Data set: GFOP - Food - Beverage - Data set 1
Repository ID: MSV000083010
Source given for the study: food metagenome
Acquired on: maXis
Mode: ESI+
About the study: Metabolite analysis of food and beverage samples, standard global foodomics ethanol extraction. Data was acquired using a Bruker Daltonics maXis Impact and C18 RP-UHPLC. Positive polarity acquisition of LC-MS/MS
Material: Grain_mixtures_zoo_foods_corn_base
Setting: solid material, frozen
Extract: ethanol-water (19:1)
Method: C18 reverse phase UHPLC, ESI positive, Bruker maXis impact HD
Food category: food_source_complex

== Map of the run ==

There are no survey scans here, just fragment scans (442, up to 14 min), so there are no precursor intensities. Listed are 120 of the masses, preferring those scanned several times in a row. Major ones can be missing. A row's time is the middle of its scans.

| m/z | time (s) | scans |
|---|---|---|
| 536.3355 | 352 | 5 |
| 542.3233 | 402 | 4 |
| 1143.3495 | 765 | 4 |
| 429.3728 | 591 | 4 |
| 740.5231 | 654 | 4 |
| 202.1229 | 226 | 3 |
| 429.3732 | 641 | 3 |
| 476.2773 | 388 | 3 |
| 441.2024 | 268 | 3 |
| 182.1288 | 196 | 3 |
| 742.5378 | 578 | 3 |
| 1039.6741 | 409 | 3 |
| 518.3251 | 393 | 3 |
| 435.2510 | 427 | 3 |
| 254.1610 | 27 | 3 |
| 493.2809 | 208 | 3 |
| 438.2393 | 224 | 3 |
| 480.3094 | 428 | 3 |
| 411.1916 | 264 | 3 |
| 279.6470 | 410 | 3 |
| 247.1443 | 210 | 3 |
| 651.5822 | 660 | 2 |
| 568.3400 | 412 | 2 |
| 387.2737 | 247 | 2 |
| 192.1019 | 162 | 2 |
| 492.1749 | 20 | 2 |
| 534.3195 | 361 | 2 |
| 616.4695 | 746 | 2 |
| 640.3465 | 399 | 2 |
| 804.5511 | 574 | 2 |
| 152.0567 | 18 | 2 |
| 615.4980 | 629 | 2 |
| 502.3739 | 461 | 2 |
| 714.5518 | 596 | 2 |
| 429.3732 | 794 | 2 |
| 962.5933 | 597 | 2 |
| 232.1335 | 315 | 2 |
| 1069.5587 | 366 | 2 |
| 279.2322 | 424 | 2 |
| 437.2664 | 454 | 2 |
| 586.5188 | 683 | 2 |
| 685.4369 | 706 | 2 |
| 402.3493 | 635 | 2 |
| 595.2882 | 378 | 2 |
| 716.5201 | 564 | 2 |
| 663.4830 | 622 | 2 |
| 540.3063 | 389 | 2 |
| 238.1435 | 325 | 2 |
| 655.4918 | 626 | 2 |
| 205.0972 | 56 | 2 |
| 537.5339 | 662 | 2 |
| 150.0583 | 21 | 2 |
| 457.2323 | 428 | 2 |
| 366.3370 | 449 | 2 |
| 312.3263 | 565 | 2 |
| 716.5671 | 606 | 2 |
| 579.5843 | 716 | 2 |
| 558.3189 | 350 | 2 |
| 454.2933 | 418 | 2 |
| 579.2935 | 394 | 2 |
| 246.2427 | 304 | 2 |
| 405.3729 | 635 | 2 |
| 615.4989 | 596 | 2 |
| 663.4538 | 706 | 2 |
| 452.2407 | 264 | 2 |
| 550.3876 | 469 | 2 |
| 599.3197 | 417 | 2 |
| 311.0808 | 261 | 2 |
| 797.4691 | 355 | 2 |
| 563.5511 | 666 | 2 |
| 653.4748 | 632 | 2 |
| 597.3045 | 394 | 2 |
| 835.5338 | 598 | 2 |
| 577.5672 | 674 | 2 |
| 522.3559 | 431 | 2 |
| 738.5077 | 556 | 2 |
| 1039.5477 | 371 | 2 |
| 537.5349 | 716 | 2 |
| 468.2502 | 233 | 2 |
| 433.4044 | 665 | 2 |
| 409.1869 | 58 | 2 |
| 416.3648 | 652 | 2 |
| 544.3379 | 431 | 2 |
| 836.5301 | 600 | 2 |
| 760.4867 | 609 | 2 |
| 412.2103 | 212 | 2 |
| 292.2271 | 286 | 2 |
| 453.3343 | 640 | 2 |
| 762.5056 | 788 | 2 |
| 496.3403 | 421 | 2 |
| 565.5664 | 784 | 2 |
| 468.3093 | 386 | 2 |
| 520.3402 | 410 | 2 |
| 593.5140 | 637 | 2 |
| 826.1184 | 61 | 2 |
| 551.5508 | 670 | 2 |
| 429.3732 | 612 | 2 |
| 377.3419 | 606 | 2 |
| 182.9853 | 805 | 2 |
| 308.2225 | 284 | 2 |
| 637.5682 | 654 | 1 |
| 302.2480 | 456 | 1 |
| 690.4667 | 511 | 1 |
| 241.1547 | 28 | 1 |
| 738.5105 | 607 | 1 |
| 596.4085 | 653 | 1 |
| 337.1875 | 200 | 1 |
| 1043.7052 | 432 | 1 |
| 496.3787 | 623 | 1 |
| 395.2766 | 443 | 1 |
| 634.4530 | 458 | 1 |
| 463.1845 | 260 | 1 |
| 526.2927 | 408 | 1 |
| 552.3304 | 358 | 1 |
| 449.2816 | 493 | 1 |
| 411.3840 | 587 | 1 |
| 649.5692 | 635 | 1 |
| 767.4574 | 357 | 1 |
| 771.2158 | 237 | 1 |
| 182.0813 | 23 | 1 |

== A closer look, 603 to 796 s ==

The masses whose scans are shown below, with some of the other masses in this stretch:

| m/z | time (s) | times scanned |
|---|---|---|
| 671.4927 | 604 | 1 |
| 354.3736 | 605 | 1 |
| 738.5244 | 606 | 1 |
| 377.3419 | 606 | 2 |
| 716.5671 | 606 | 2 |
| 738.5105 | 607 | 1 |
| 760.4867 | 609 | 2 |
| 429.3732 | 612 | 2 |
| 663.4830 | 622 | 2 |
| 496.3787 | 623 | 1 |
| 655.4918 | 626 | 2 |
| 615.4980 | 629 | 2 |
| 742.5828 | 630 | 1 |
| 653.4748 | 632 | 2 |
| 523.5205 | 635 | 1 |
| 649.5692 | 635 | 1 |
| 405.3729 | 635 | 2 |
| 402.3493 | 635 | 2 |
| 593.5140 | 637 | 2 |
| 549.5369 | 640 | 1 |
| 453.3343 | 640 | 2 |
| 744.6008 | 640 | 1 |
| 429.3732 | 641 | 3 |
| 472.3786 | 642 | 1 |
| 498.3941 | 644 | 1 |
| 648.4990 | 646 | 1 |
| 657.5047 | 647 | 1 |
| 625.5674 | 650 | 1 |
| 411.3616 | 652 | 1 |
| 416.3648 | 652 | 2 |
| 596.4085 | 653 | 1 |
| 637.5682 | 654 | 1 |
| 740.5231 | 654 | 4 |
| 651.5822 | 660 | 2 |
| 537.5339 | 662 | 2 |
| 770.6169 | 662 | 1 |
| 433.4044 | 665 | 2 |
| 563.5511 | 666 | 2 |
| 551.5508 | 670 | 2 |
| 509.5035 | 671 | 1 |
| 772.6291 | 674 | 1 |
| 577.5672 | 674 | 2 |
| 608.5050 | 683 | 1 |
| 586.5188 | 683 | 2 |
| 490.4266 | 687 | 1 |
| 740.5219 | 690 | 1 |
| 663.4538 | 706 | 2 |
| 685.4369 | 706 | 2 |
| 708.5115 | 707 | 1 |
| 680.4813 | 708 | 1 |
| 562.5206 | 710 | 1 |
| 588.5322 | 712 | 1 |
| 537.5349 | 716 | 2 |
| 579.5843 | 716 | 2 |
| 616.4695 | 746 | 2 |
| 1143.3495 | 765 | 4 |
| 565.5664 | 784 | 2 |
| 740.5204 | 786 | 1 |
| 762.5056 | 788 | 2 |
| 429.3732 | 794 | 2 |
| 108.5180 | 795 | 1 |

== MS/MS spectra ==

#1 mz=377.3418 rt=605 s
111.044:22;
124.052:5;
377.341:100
Ion C25H45O2+, likely [M+H]+ of C25H44O2; structure open. (p = 0.73).
Assigned peaks: 111.044 = C6H7O2+; 124.052 = C7H8O2+•; 377.341 = precursor
Candidates for C25H44O2 [M+H]+, with the chance of each: 4-nonadecoxyphenol, CCCCCCCCCCCCCCCCCCCOc1ccc(O)cc1: 9%; 3-nonadecoxyphenol, CCCCCCCCCCCCCCCCCCCOc1cccc(O)c1: 6%; 5-Nonadecylresorcinol, CCCCCCCCCCCCCCCCCCCc1cc(O)cc(O)c1: 4%; none of these: 81%

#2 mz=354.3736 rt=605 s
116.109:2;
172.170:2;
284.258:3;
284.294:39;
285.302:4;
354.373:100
Ion C23H48NO+, likely [M+H]+ of C23H47NO; structure open. (p = 0.82). Likely class: Fatty Acyls.
Assigned peaks: 172.170 = C10H22NO+; 284.294 = C18H38NO+; 354.373 = precursor
Candidates for C23H47NO [M+H]+, with the chance of each: amylamine-C18:0, CCCCCCCCCCCCCCCCCC(=O)NCCCCC: 23%; N-(3-methylbutyl)octadecanamide, CCCCCCCCCCCCCCCCCC(=O)NCCC(C)C: 5%; none of these: 72%

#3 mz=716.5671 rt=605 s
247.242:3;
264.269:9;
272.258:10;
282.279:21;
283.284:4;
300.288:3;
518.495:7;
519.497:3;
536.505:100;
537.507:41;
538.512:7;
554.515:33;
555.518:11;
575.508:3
Ion C40H78NO9+, likely [M+H]+ of C40H77NO9; structure open. (p = 0.99). Likely class: Sphingolipids.
Assigned peaks: 264.269 = C18H34N+; 272.258 = C16H34NO2+; 282.279 = C18H36NO+; 518.495 = C34H64NO2+; 536.505 = C34H66NO3+; 554.515 = C34H68NO4+

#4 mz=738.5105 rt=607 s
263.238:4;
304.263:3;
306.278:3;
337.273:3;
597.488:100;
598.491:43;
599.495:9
[M+H]+ of PE 36:5, C41H72NO8P (rule-based lipid annotation).
Assigned peaks: 263.238 = C18H31O+; 597.488 = C39H65O4+

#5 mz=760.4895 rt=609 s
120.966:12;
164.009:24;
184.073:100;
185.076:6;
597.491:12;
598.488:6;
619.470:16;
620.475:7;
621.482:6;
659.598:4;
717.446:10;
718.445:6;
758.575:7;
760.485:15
Composition C41H72NNaO8P+; not identified further. (p = 0.98). Likely class: Glycerophospholipids.
Assigned peaks: 164.009 = C2H8NNaO4P+; 717.446 = C39H67NaO8P+; 718.445 = C38H66NNaO8P+; 760.485 = precursor

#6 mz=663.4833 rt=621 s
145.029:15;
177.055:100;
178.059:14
Composition C39H67O8+; not identified further. (p = 0.99). Likely class: Cinnamic acids and derivatives.
Assigned peaks: 145.029 = C9H5O2+; 177.055 = C10H9O3+

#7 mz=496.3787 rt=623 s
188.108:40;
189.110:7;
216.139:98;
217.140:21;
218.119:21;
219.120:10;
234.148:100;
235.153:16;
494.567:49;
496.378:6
Ion C32H50NO3+, likely [M+H]+ of C32H49NO3; structure open. This scan alone may not settle the call. (p = 0.72).
Assigned peaks: 188.108 = C12H14NO+; 216.139 = C14H18NO+; 234.148 = C14H20NO2+; 496.378 = precursor

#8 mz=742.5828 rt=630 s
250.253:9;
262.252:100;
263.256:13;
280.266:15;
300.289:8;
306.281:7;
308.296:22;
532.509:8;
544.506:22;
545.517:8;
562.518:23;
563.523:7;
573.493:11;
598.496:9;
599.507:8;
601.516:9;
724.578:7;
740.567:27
A weak lead: HexCer 36:2;O3, C42H79NO9, [M+H]+. (p = 0.60).
Assigned peaks: 250.253 = C17H32N+; 262.252 = C18H32N+; 300.289 = C18H38NO2+; 306.281 = C20H36NO+; 308.296 = C20H38NO+; 532.509 = C35H66NO2+; 562.518 = C36H68NO3+

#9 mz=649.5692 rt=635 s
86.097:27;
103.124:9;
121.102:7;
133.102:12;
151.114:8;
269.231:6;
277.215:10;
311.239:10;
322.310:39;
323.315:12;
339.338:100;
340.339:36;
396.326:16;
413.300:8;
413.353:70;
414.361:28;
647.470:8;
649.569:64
By mass alone: 133.102 C10H13+, 103.124 C5H15N2+, 86.097 C5H12N+. Formula candidates: C43H73N2O2+, score 0.09.

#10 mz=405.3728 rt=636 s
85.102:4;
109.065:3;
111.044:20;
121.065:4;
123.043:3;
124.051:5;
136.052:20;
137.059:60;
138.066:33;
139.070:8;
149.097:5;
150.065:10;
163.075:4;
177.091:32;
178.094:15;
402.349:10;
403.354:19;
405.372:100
[M+H]+ of C27H48O2; a weak lead is 5-henicosylbenzene-1,3-diol, CCCCCCCCCCCCCCCCCCCCCc1cc(O)cc(O)c1 or something close to it.

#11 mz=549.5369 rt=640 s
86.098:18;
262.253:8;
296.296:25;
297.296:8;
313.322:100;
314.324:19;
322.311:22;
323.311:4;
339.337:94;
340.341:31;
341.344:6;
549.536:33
Ion C35H69N2O2+, likely [M+H]+ of C35H68N2O2; structure open. (p = 0.91). Likely class: Fatty Acyls.
Assigned peaks: 262.253 = C18H32N+; 296.296 = C19H38NO+; 313.322 = C19H41N2O+; 322.311 = C21H40NO+; 339.337 = C21H43N2O+; 549.536 = precursor
Candidates for C35H68N2O2 [M+H]+, with the chance of each: CCCCCCC=CCCCCCCCC(=O)NCCCCCNC(=O)CCCCCCCCCCCCC (in silico): 20%; none of these: 80%

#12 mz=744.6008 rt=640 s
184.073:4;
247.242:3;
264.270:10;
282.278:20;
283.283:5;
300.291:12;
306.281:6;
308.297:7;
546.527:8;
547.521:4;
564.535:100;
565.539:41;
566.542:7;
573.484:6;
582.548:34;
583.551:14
[M+H]+ of HexCer 36:1;O3, C42H81NO9. (p = 0.97).
Assigned peaks: 264.270 = C18H34N+; 546.527 = C36H68NO2+; 564.535 = C36H70NO3+; 582.548 = C36H72NO4+

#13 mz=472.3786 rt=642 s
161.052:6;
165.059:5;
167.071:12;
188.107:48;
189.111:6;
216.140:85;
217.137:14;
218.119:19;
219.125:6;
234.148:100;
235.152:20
Tentative composition C30H50NO3+. (p = 0.70).
Assigned peaks: 167.071 = C9H11O3+; 188.107 = C12H14NO+; 234.148 = C14H20NO2+

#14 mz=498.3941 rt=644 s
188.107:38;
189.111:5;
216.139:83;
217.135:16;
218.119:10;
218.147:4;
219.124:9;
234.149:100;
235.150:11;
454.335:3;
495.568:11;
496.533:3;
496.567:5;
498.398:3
Tentative composition C32H52NO3+. (p = 0.59).
Assigned peaks: 188.107 = C12H14NO+; 216.139 = C14H18NO+; 234.149 = C14H20NO2+; 498.398 = precursor

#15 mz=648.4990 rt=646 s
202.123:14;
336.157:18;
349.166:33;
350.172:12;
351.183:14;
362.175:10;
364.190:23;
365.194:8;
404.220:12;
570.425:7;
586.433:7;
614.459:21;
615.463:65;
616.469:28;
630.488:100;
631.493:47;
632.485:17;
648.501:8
Tentative composition C42H66NO4+. (p = 0.57).
Assigned peaks: 202.123 = C13H16NO+; 349.166 = C22H23NO3+•; 351.183 = C22H25NO3+•; 364.190 = C23H26NO3+; 614.459 = C41H60NO3+; 615.463 = C41H61NO3+•; 630.488 = C42H64NO3+; 648.501 = precursor

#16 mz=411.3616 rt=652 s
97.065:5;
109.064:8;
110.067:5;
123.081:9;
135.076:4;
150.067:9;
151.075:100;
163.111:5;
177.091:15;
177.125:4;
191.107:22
Tentative composition C29H47O+. This ion alone may not settle the call. Much of the strong signal is not assigned to this ion.

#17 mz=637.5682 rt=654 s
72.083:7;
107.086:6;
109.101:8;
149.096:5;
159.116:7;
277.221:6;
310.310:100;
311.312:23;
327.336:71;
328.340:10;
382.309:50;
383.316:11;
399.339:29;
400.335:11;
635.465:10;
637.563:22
By mass alone: 159.116 C12H15+, 109.101 C8H13+, 107.086 C8H11+.

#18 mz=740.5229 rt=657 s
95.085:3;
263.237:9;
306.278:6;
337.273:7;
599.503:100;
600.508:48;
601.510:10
phosphatidylethanolamine; PE 36:4; C41H74NO8P; [M+H]+. Only the total of carbons and double bonds is known.
Assigned peaks: 263.237 = C18H31O+; 306.278 = C20H36NO+; 337.273 = C21H37O3+; 599.503 = C39H67O4+

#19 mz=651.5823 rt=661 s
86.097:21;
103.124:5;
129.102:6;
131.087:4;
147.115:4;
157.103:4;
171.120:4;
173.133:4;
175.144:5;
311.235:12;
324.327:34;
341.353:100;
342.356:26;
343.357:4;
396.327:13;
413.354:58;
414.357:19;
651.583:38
Formula candidates: C43H75N2O2+, score 0.77. Top candidate: [M+H]+ of C43H74N2O2. If C43H75N2O2+: fragment formulas: 413.354 C27H45N2O+, 396.327 C27H42NO+, 341.353 C21H45N2O+, 324.327 C21H42NO+, 175.144 C8H19N2O2+, 173.133 C13H17+, 129.102 C6H13N2O+, 103.124 C5H15N2+, 86.097 C5H12N+.

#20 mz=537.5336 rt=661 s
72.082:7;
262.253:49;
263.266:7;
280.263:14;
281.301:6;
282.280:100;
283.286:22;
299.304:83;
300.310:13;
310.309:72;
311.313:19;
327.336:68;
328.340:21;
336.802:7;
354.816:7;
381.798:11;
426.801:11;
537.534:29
Tentative composition C34H69N2O2+. This scan alone may not settle the call.

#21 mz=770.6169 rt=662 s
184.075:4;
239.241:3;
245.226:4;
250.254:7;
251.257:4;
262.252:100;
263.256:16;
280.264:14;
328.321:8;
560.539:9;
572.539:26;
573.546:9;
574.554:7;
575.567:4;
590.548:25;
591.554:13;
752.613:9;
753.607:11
[M+H]+ of HexCer 38:2;O3, C44H83NO9. (p = 0.99).
Assigned peaks: 245.226 = C18H29+; 262.252 = C18H32N+; 280.264 = C18H34NO+; 328.321 = C20H42NO2+; 560.539 = C37H70NO2+; 572.539 = C38H70NO2+; 573.546 = C35H73O5+; 574.554 = C38H72NO2+; 590.548 = C38H72NO3+

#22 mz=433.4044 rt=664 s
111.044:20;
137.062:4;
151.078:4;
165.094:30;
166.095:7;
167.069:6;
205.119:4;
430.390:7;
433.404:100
Tentative composition C29H53O2+. This scan alone may not settle the call.

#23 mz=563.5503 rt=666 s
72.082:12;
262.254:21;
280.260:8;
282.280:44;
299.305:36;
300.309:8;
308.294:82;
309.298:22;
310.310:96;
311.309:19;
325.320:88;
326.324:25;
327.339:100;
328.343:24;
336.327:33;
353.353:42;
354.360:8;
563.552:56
Ion C36H71N2O2+, likely [M+H]+ of C36H70N2O2; structure open. (p = 0.90).
Assigned peaks: 72.082 = C4H10N+; 282.280 = C18H36NO+; 299.305 = C18H39N2O+; 308.294 = C20H38NO+; 310.310 = C20H40NO+; 325.320 = C20H41N2O+; 327.339 = C20H43N2O+; 336.327 = C22H42NO+; 353.353 = C22H45N2O+; 563.552 = precursor
Candidates for C36H70N2O2 [M+H]+, with the chance of each: CCCCCCC=CCCCCCCCC(=O)NCCCCNC(=O)CCCCCCCCCCCCCCC (in silico): 14%; N-[2-(hexadecanoylamino)ethyl]octadec-9-enamide, CCCCCCCCC=CCCCCCCCC(=O)NCCNC(=O)CCCCCCCCCCCCCCC: 8%; CCCCCCCCC=CCCCCCCCC(=O)NCCCCNC(=O)CCCCCCCCCCCCC (in silico): 6%; none of these: 72%

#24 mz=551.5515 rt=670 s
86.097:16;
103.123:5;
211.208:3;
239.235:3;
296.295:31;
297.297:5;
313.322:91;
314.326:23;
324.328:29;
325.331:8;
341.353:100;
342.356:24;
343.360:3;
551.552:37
Ion C35H71N2O2+, likely [M+H]+ of C35H70N2O2; structure open. (p = 0.98). Likely class: Fatty Acyls.
Assigned peaks: 86.097 = C5H12N+; 103.123 = C5H15N2+; 296.295 = C19H38NO+; 313.322 = C19H41N2O+; 341.353 = C21H45N2O+; 551.552 = precursor
Candidates for C35H70N2O2 [M+H]+, with the chance of each: CCCCCCCCCCCCCCCC(=O)NCCCCCNC(=O)CCCCCCCCCCCCC (in silico): 18%; none of these: 82%

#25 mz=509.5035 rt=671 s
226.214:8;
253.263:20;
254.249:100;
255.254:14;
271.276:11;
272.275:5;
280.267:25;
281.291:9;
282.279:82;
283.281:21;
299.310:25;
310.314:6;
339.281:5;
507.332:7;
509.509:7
Formula candidates: C32H65N2O2+, score 0.41.

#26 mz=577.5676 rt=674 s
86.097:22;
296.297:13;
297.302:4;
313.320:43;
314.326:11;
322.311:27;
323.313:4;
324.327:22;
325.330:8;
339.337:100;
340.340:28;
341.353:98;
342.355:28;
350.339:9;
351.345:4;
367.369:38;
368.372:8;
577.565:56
Ion C37H73N2O2+, likely [M+H]+ of C37H72N2O2; structure open. (p = 0.77).
Assigned peaks: 86.097 = C5H12N+; 313.320 = C19H41N2O+; 322.311 = C21H40NO+; 324.327 = C21H42NO+; 339.337 = C21H43N2O+; 341.353 = C21H45N2O+; 367.369 = C23H47N2O+; 577.565 = precursor
Candidates for C37H72N2O2 [M+H]+, with the chance of each: CCCCCCC=CCCCCCCCC(=O)NCCCCCNC(=O)CCCCCCCCCCCCCCC (in silico): 21%; none of these: 79%

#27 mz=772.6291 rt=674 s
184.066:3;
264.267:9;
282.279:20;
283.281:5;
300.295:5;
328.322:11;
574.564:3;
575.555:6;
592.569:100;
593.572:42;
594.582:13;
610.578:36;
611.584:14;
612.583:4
Composition C44H86NO9+; not identified further. (p = 0.99).
Assigned peaks: 282.279 = C18H36NO+; 328.322 = C20H42NO2+; 575.555 = C42H71+; 592.569 = C38H74NO3+; 594.582 = C38H76NO3+; 610.578 = C38H76NO4+

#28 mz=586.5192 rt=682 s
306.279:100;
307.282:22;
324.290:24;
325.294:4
Ion C38H68NO3+, likely [M+H]+ of C38H67NO3; structure open. (p = 0.94). Likely class: Fatty Acyls.
Assigned peaks: 306.279 = C20H36NO+; 324.290 = C20H38NO2+
Candidates for C38H67NO3 [M+H]+, with the chance of each: CCCCCC=CCC=CCCCCCCCC(=O)NCCOC(=O)CCCCCCCC=CCC=CCCCCC (in silico): 18%; CCCCCC=CCC=CCCCCCCCC(=O)N(CCO)C(=O)CCCCCCCC=CCC=CCCCCC: 4%; none of these: 78%

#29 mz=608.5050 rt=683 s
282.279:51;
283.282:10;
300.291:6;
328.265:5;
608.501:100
Ion C38H67NNaO3+, likely [M+Na]+ of C38H67NO3; structure open. (p = 0.84). Likely class: Fatty Acyls. This ion alone may not settle the call.
Assigned peaks: 282.279 = C18H36NO+; 300.291 = C18H38NO2+; 608.501 = precursor

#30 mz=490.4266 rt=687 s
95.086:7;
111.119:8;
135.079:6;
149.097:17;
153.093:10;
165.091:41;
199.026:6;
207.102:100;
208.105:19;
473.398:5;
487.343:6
C31H52O3, [M+NH4]+: alpha-TOCHOPHERYL ACETATE or an isomer (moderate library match). c1(C)c(C)c(OC(C)=O)c(C)c2c1OC(C)(CCCC(C)CCCC(C)CCCC(C)C)CC2 Chain isomers are possible.
Assigned peaks: 149.097 = C10H13O+; 165.091 = C10H13O2+; 207.102 = C12H15O3+

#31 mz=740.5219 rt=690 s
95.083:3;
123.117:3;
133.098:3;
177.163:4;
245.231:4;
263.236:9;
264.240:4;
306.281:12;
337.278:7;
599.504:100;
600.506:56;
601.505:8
Level 3: PE 36:4 | C41H74NO8P | [M+H]+.
Assigned peaks: 263.236 = C18H31O+; 306.281 = C20H36NO+; 599.504 = C39H67O4+

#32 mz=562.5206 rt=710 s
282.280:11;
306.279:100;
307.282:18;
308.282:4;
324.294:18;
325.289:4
Ion C36H68NO3+, likely [M+H]+ of C36H67NO3; structure open. (p = 0.72).
Assigned peaks: 282.280 = C18H36NO+; 306.279 = C20H36NO+
Candidates for C36H67NO3 [M+H]+, with the chance of each: CCCCCC=CCC=CCCCCCCCC(=O)NCCOC(=O)CCCCCCCCCCCCCCC (in silico): 9%; 2-(hexadecanoylamino)ethyl (9Z,12Z)-octadeca-9,12-dienoate, CCCCCC=CCC=CCCCCCCCC(=O)OCCNC(=O)CCCCCCCCCCCCCCC: 8%; N-hexadecanoyl-N-(2-hydroxyethyl)octadeca-9,12-dienamide, CCCCCC=CCC=CCCCCCCCC(=O)N(CCO)C(=O)CCCCCCCCCCCCCCC: 4%; none of these: 79%

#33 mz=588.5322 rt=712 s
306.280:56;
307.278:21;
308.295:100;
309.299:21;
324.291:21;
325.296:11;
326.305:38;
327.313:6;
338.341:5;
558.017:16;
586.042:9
Ion C38H70NO3+, likely [M+H]+ of C38H69NO3; structure open. (p = 0.83).
Assigned peaks: 306.280 = C20H36NO+; 308.295 = C20H38NO+; 324.291 = C20H38NO2+; 326.305 = C20H40NO2+; 338.341 = C22H44NO+
Candidates for C38H69NO3 [M+H]+, with the chance of each: CCCCCC=CCC=CCCCCCCCC(=O)NCCOC(=O)CCCCCCCC=CCCCCCCCC (in silico): 14%; none of these: 86%

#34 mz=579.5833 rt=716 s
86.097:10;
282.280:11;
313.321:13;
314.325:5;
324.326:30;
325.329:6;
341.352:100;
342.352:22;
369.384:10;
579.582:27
Ion C37H75N2O2+, likely [M+H]+ of C37H74N2O2; structure open. (p = 0.97). Likely class: Fatty Acyls.
Assigned peaks: 86.097 = C5H12N+; 282.280 = C18H36NO+; 313.321 = C19H41N2O+; 324.326 = C21H42NO+; 341.352 = C21H45N2O+; 369.384 = C23H49N2O+; 579.582 = precursor
Candidates for C37H74N2O2 [M+H]+, with the chance of each: CCCCCCCCCCCCCCCC(=O)NCCCCCNC(=O)CCCCCCCCCCCCCCC (in silico): 19%; none of these: 81%

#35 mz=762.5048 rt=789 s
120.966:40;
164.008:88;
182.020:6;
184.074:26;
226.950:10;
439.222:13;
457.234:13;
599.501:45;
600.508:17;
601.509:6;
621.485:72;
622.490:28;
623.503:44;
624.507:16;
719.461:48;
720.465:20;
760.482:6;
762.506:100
Composition C41H74NNaO8P+; not identified further. (p = 0.95). Likely class: Glycerophospholipids.
Assigned peaks: 164.008 = C2H8NNaO4P+; 439.222 = C21H37NaO6P+; 621.485 = C39H66NaO4+; 719.461 = C39H69NaO8P+; 762.506 = precursor

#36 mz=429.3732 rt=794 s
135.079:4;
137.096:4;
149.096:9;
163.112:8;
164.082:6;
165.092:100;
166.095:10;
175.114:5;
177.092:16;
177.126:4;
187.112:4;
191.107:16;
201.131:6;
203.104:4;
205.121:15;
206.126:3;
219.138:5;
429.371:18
Composition C29H49O2+; not identified further. (p = 0.98). Likely class: Prenol lipids.
Assigned peaks: 137.096 = C9H13O+; 149.096 = C10H13O+; 163.112 = C11H15O+; 165.092 = C10H13O2+; 177.092 = C11H13O2+; 191.107 = C12H15O2+; 219.138 = C14H19O2+; 429.371 = precursor
Candidates for C29H48O2 [M+H]+, with the chance of each: Cc1c(C)c2c(c(C)c1O)CCC(C)(C=CCC(C)CCCC(C)CCCC(C)C)O2: 26%; none of these: 74%

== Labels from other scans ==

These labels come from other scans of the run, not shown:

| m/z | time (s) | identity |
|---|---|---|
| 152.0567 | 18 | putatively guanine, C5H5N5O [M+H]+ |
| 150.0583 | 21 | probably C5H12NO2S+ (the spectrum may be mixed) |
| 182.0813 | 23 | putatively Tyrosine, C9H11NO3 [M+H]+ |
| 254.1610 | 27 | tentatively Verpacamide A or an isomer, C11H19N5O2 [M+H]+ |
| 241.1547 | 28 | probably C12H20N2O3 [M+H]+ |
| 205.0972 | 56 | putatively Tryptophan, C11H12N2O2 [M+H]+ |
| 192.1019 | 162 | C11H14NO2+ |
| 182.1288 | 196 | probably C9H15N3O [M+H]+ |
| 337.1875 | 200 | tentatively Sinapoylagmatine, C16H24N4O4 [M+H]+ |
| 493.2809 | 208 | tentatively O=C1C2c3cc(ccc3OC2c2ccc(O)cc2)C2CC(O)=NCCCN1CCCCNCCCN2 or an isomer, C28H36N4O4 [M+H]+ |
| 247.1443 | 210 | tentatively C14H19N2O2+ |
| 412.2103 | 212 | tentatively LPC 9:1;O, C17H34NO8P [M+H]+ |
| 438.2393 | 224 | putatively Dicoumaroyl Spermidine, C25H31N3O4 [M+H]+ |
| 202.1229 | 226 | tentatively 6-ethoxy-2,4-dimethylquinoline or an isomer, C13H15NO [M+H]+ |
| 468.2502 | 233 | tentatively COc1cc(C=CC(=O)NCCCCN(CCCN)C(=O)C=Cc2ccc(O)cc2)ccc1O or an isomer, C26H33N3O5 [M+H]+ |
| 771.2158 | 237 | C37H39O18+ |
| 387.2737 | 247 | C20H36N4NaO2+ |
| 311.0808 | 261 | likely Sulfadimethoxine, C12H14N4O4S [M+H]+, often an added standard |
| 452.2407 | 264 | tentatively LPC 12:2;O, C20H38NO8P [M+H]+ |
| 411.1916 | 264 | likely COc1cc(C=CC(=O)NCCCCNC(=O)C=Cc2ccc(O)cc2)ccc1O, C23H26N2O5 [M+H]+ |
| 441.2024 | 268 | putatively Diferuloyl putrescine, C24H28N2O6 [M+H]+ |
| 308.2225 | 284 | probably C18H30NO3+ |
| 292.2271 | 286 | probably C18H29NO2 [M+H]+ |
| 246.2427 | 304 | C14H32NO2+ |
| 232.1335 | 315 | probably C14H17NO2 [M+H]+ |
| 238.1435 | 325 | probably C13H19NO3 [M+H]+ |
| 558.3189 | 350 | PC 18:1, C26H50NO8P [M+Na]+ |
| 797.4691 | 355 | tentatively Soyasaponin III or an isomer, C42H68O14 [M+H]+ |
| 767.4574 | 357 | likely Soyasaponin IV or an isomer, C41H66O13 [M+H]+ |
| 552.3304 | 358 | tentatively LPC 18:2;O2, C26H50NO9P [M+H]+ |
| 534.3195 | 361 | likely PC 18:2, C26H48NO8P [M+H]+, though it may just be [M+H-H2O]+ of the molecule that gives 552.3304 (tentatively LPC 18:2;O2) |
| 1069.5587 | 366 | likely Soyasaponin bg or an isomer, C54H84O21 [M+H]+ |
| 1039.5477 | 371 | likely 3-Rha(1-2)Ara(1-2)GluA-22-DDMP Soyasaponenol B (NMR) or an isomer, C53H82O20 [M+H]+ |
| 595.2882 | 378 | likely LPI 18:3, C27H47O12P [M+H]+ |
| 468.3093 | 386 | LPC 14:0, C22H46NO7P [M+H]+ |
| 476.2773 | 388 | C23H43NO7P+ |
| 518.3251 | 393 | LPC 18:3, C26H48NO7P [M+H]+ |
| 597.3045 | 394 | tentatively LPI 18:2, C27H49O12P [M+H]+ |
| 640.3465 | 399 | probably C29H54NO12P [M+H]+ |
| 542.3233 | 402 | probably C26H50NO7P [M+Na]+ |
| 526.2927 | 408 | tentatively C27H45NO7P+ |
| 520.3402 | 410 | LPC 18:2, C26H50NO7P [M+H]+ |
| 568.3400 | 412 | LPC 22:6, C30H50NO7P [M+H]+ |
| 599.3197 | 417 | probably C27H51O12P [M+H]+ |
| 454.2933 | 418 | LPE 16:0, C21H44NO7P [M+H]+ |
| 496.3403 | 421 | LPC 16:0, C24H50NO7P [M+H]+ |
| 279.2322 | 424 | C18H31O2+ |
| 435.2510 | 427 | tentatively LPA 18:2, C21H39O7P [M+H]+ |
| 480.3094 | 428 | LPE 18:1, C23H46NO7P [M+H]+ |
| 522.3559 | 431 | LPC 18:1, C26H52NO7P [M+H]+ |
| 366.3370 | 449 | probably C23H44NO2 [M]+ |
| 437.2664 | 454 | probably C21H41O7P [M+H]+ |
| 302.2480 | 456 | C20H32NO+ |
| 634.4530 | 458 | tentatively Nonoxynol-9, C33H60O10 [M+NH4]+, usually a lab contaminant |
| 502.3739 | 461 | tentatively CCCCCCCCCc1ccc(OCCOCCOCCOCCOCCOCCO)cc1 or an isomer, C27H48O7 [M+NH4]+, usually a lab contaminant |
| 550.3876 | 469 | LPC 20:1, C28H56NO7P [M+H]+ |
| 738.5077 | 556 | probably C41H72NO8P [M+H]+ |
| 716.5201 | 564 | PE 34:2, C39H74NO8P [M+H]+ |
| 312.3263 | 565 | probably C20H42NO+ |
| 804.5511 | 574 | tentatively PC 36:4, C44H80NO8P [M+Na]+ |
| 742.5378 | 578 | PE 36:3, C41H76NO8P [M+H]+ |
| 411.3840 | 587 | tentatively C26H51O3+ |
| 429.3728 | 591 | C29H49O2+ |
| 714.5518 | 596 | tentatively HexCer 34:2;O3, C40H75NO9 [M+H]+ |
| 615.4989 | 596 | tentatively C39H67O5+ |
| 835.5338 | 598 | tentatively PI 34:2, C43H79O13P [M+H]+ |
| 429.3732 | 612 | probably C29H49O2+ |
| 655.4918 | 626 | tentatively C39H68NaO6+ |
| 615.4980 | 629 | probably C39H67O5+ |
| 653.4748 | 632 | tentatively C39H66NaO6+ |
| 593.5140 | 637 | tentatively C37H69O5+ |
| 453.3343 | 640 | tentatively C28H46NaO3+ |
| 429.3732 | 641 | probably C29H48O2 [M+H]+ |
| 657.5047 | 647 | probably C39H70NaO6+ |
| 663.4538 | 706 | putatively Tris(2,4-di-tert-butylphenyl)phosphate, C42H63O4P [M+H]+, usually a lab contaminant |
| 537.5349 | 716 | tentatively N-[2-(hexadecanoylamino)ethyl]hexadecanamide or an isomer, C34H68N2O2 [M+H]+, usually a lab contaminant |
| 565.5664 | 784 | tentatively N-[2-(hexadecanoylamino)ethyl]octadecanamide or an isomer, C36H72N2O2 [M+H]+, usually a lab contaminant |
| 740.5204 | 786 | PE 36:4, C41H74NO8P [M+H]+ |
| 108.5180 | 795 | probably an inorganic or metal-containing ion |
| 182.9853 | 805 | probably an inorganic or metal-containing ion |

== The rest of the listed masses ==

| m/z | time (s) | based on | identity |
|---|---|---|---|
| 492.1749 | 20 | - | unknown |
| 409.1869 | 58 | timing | probably [2M+H]+ of the molecule that gives 205.0972 (putatively Tryptophan) |
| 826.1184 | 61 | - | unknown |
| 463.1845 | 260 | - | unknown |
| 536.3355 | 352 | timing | probably [M+H]+ of the molecule that gives 558.3189 (PC 18:1) |
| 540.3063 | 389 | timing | probably [M+Na]+ of the molecule that gives 518.3251 (LPC 18:3) |
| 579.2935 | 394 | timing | probably [M+H-H2O]+ of the molecule that gives 597.3045 (tentatively LPI 18:2) |
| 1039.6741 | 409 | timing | probably [2M+H]+ of the molecule that gives 520.3402 (LPC 18:2) |
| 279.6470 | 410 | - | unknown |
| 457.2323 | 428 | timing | probably [M+Na]+ of the molecule that gives 435.2510 (tentatively LPA 18:2) |
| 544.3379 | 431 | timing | probably [M+Na]+ of the molecule that gives 522.3559 (LPC 18:1) |
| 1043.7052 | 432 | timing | probably [2M+H]+ of the molecule that gives 522.3559 (LPC 18:1) |
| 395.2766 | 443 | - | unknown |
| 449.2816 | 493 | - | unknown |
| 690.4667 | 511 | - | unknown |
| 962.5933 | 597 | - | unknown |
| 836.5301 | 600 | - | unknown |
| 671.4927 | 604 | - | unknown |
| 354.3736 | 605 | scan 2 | probably C23H47NO [M+H]+ |
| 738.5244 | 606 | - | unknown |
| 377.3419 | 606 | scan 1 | probably C25H44O2 [M+H]+ |
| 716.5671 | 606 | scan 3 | probably C40H77NO9 [M+H]+ |
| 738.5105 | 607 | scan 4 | PE 36:5, C41H72NO8P [M+H]+ |
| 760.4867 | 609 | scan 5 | C41H72NNaO8P+ |
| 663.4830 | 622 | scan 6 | C39H67O8+ |
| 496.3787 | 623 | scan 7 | probably C32H49NO3 [M+H]+ |
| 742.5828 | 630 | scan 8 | tentatively HexCer 36:2;O3, C42H79NO9 [M+H]+ |
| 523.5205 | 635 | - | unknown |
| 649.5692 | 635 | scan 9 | unknown |
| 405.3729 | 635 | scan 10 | tentatively 5-henicosylbenzene-1,3-diol or an isomer, C27H48O2 [M+H]+ |
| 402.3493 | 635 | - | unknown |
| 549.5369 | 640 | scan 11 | probably C35H68N2O2 [M+H]+ |
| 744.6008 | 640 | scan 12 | HexCer 36:1;O3, C42H81NO9 [M+H]+ |
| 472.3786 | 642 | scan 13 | tentatively C30H50NO3+ |
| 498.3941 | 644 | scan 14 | tentatively C32H52NO3+ |
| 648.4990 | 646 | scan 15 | tentatively C42H66NO4+ |
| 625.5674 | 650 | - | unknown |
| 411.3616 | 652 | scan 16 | tentatively C29H47O+ (the spectrum may be mixed) |
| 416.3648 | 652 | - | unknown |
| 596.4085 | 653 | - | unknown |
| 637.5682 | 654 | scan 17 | unknown |
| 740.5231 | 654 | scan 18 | PE 36:4, C41H74NO8P [M+H]+ |
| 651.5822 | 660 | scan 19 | unknown |
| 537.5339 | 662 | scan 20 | tentatively C34H69N2O2+ |
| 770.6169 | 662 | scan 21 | HexCer 38:2;O3, C44H83NO9 [M+H]+ |
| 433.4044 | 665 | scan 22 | tentatively C29H53O2+ |
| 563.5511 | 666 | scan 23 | probably C36H70N2O2 [M+H]+ |
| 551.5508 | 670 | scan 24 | probably C35H70N2O2 [M+H]+ |
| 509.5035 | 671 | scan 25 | unknown |
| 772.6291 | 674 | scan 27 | C44H86NO9+ |
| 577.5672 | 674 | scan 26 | probably C37H72N2O2 [M+H]+ |
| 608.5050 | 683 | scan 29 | probably C38H67NO3 [M+Na]+ |
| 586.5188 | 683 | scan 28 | probably C38H67NO3 [M+H]+ |
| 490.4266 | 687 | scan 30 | tentatively alpha-TOCHOPHERYL ACETATE or an isomer, C31H52O3 [M+NH4]+ |
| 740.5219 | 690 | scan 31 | PE 36:4, C41H74NO8P [M+H]+ |
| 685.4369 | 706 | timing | probably [M+Na]+ of the molecule that gives 663.4538 (putatively Tris(2,4-di-tert-butylphenyl)phosphate), usually a lab contaminant |
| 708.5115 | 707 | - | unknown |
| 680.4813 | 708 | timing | probably [M+NH4]+ of the molecule that gives 663.4538 (putatively Tris(2,4-di-tert-butylphenyl)phosphate), usually a lab contaminant |
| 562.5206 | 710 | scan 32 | probably C36H67NO3 [M+H]+ |
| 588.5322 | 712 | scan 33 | probably C38H69NO3 [M+H]+ |
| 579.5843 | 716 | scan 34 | probably C37H74N2O2 [M+H]+ |
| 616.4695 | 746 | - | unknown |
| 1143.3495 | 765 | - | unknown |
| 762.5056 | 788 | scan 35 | C41H74NNaO8P+ |
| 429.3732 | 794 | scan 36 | C29H49O2+ |

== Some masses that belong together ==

- At 56 s, 2 masses probably come from one molecule, putatively Tryptophan (C11H12N2O2): 205.0972 [M+H]+ and 409.1869 [2M+H]+.
- At 350 s, 2 masses probably come from one molecule, PC 18:1 (C26H50NO8P): 558.3189 [M+Na]+ and 536.3355 [M+H]+.
- At 393 s, 2 masses probably come from one molecule, LPC 18:3 (C26H48NO7P): 518.3251 [M+H]+ and 540.3063 [M+Na]+.
- At 394 s, 2 masses probably come from one molecule, tentatively LPI 18:2 (C27H49O12P): 597.3045 [M+H]+ and 579.2935 [M+H-H2O]+.
- At 410 s, 2 masses probably come from one molecule, LPC 18:2 (C26H50NO7P): 520.3402 [M+H]+ and 1039.6741 [2M+H]+.
- At 427 s, 2 masses probably come from one molecule, tentatively LPA 18:2 (C21H39O7P): 435.2510 [M+H]+ and 457.2323 [M+Na]+.
- At 431 s, 3 masses probably come from one molecule, LPC 18:1 (C26H52NO7P): 522.3559 [M+H]+, 544.3379 [M+Na]+ and 1043.7052 [2M+H]+.
- At 706 s, 3 masses probably come from one molecule, putatively Tris(2,4-di-tert-butylphenyl)phosphate (C42H63O4P), usually a lab contaminant: 663.4538 [M+H]+, 685.4369 [M+Na]+ and 680.4813 [M+NH4]+.